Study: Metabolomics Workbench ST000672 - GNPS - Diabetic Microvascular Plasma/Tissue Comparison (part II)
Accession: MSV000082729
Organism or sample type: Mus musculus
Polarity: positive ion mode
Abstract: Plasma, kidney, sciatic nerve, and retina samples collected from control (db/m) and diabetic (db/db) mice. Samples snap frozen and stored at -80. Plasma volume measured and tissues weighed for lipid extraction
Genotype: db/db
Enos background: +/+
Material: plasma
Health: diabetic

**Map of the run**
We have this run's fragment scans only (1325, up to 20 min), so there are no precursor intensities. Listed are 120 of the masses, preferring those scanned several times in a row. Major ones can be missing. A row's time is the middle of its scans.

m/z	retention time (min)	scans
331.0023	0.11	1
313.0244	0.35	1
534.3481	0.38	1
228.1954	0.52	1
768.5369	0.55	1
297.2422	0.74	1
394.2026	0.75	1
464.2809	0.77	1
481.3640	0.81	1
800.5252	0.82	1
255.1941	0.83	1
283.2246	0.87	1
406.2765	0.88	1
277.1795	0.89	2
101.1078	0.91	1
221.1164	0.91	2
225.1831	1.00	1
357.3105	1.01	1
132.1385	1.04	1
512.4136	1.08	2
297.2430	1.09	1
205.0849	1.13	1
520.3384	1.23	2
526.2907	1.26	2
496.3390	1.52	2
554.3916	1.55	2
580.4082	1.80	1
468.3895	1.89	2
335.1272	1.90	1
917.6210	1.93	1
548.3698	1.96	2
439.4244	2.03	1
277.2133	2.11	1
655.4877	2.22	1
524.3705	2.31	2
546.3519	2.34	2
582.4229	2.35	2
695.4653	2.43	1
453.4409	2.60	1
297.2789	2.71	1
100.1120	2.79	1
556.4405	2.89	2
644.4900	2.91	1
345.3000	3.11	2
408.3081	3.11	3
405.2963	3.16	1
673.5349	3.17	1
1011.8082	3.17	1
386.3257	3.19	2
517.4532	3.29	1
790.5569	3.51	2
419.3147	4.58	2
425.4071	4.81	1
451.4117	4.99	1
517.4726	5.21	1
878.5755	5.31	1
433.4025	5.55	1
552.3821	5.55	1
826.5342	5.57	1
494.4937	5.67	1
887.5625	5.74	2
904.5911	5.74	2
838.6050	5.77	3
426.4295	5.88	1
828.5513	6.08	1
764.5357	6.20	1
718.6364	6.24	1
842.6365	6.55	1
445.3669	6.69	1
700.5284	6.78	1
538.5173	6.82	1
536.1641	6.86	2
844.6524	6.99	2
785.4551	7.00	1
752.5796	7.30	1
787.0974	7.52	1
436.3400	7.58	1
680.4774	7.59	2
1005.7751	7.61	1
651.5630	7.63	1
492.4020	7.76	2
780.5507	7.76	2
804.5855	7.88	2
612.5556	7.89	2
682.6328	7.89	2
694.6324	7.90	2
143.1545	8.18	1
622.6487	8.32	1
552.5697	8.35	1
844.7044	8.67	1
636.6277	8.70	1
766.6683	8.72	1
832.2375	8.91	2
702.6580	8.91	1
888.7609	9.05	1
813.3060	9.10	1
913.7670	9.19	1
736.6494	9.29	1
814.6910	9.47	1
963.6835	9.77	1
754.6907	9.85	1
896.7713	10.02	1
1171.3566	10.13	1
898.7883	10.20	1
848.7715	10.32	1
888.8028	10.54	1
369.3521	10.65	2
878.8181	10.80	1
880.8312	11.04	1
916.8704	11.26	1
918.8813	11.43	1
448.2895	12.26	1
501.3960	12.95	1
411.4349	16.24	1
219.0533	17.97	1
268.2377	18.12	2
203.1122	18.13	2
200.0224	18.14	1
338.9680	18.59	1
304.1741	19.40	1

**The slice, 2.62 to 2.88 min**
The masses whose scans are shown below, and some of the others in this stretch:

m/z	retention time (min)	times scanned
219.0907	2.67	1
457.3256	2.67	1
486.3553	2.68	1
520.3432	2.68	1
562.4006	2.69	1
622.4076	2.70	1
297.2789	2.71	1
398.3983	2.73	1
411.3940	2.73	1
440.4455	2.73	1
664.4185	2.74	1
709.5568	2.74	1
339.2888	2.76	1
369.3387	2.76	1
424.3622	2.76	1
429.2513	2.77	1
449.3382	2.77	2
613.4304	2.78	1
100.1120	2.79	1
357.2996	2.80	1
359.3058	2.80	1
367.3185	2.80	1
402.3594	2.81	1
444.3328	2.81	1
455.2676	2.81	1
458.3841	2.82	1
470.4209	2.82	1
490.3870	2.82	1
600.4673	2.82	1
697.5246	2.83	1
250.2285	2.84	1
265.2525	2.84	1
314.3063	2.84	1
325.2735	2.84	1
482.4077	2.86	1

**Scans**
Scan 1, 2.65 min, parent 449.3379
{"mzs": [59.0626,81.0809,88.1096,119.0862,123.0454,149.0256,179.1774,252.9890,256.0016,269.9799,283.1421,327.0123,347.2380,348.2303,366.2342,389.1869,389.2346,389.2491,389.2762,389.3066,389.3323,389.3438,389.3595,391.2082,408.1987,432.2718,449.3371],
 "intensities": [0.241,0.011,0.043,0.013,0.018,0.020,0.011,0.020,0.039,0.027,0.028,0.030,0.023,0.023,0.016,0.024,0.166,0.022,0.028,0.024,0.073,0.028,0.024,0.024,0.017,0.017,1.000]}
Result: Small ions: 123.0454 C7H7O2+, 119.0862 C9H11+. No confident formula. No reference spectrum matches.

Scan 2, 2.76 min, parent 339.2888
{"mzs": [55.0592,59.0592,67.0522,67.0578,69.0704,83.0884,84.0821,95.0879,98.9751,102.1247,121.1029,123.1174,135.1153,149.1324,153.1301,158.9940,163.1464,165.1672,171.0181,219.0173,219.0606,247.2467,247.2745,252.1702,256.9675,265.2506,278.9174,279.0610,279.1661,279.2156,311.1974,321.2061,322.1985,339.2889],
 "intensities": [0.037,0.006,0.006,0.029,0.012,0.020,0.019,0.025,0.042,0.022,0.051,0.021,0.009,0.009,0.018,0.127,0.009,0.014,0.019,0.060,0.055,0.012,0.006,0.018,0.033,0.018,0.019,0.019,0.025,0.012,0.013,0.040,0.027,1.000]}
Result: Small ions: 123.1174 C9H15+, 121.1029 C9H13+, 84.0821 C5H10N+, 69.0704 C5H9+. No confident formula. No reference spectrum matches.

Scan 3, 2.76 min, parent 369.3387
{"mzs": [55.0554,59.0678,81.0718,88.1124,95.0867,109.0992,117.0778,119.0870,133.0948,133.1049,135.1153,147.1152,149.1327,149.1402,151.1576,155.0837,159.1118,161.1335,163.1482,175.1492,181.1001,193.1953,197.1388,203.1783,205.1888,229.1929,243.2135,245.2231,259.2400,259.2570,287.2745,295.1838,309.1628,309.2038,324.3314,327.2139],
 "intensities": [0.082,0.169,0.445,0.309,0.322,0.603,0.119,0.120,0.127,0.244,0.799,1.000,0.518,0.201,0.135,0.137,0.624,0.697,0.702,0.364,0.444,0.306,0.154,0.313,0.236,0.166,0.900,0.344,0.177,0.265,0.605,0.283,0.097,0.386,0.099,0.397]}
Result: Small ions: 161.1335 C12H17+, 149.1402 C5H17N4O+, 149.1327 C11H17+, 95.0867 C7H11+, 88.1124 C5H14N+, 55.0554 C4H7+. No confident formula. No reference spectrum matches.

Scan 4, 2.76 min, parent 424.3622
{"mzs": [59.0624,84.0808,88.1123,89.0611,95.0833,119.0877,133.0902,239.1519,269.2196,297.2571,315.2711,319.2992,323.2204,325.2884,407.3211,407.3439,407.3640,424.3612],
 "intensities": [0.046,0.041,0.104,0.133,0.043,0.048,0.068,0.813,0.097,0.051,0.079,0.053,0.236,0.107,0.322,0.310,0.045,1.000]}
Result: Best ion formula, uncertain: C22H50NO6+. A better scan would help confirm this.

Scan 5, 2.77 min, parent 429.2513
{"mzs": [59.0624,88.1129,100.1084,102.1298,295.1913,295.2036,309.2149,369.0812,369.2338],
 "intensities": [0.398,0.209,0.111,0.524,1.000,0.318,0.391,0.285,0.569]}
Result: Mass differences fit C2H4O2 to 369.2338. Small ions: 88.1129 C5H14N+. No confident formula. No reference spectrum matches.

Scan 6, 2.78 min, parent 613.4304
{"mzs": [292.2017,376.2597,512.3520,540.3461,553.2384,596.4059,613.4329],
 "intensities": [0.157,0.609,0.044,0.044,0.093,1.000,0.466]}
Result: Best ion formula, uncertain: C32H62NaO9+. Another ion of the same compound would help confirm this.

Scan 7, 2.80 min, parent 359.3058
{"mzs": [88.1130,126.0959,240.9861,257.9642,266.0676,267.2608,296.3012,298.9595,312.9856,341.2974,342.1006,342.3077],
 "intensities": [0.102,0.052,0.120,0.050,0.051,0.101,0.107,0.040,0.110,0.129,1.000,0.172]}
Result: Mass differences fit H2O to 341.2974. Small ions: 88.1130 C5H14N+. No confident formula. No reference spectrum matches.

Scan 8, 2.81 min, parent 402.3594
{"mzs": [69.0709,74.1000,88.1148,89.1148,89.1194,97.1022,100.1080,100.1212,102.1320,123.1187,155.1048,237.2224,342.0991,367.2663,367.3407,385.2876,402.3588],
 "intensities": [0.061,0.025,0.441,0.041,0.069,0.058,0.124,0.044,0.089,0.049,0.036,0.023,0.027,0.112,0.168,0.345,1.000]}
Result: Small ions: 97.1022 C7H13+, 69.0709 C5H9+. No confident formula. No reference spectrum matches.

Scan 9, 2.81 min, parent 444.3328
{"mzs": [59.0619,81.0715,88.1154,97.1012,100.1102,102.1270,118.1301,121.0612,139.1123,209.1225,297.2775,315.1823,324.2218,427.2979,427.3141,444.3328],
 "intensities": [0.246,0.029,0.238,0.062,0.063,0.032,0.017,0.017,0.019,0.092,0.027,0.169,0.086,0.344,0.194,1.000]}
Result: Best ion formula, uncertain: C24H46NO6+. The call may need more than this one scan.

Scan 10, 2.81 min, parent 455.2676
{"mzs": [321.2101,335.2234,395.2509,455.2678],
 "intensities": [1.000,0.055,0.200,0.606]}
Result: Formula candidates: C30H35N2O2+, score 0.20. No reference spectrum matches.

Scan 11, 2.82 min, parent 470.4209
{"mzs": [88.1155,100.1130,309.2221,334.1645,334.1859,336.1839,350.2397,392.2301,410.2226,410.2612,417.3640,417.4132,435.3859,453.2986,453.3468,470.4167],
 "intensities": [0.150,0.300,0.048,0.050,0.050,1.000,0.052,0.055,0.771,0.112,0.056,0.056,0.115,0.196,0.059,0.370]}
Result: Mass differences fit H2O + NH3 to 435.3859. Small ions: 100.1130 C6H14N+. No confident formula. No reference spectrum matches.

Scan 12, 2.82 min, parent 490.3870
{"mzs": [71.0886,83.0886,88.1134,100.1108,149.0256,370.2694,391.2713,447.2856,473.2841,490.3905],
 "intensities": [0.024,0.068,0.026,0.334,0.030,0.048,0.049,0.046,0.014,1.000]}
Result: C30H52NO4+; most likely C30H51NO4 as [M+H]+. No structure assigned. Likely class: Steroids and steroid derivatives. A better scan would help confirm this.
Peak formulas, by exact mass:
m/z 490.3905 C30H52NO4+ (precursor)
m/z 100.1108 C6H14N+
m/z 88.1134 C5H14N+

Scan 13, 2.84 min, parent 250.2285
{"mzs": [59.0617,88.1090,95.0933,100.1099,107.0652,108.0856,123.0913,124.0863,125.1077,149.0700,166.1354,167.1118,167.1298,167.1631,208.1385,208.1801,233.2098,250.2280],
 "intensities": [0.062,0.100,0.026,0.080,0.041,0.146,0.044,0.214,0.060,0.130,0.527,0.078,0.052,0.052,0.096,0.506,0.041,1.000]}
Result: C15H28N3+; most likely C15H27N3 as [M+H]+. No structure assigned. A better scan would help confirm this.
Peak formulas, by exact mass:
m/z 250.2280 C15H28N3+ (precursor)
m/z 208.1801 C12H22N3+ (loss of C3H6)
m/z 166.1354 C9H16N3+ (loss of C6H12)
m/z 125.1077 C7H13N2+ (loss of C8H15N)
m/z 124.0863 C6H10N3+ (loss of C9H18)
m/z 123.0913 C7H11N2+ (loss of C8H17N)
m/z 59.0617 C2H7N2+ (loss of C13H21N)

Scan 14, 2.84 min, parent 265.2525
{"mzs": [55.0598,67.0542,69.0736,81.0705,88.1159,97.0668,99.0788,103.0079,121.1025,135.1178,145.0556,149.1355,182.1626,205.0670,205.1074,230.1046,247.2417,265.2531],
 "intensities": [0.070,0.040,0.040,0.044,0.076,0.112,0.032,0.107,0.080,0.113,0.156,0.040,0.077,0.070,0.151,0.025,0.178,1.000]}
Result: Best ion formula, uncertain: C18H33O+. Possibly formed in the source.

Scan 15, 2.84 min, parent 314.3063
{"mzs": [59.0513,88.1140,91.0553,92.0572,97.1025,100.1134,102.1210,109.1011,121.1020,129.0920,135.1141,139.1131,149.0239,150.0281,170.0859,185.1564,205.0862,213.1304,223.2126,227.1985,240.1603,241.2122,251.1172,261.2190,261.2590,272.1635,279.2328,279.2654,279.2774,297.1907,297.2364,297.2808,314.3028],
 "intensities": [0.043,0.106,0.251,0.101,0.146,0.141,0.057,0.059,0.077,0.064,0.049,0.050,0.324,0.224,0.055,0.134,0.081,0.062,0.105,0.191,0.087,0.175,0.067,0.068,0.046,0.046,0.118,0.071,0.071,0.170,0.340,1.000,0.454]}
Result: Best ion formula, uncertain: C19H40NO2+.

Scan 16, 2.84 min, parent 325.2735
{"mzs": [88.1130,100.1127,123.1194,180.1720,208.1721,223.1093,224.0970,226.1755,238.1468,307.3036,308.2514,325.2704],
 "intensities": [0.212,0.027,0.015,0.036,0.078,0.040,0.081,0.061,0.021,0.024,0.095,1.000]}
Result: Best ion formula, uncertain: C18H38NaO3+. Another ion of the same compound would help confirm this.

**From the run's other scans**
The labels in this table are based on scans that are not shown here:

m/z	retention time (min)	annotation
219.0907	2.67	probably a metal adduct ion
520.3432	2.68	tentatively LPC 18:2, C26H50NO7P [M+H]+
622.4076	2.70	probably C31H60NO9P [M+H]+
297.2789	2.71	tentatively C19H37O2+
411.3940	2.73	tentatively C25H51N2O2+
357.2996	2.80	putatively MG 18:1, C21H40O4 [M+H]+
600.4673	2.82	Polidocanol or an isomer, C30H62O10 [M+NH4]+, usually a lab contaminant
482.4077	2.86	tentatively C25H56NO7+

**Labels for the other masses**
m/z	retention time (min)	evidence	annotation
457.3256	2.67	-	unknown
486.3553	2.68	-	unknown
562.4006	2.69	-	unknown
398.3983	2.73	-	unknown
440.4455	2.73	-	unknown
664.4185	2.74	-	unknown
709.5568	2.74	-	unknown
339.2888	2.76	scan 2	unknown
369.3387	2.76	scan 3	unknown
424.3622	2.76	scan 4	tentatively C22H50NO6+
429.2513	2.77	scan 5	unknown
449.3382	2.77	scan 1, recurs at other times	unknown (perhaps background, or a peak's tail)
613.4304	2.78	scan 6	tentatively C32H62NaO9+
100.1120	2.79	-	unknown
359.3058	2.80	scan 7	unknown
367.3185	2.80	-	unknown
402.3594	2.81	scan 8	unknown
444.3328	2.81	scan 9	tentatively C24H46NO6+
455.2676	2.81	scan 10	unknown
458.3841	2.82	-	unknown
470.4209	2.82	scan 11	unknown
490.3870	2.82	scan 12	probably C30H51NO4 [M+H]+
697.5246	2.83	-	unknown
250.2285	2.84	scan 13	probably C15H27N3 [M+H]+
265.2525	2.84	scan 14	tentatively C18H33O+
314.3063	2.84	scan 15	tentatively C19H40NO2+
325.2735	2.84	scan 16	tentatively C18H38NaO3+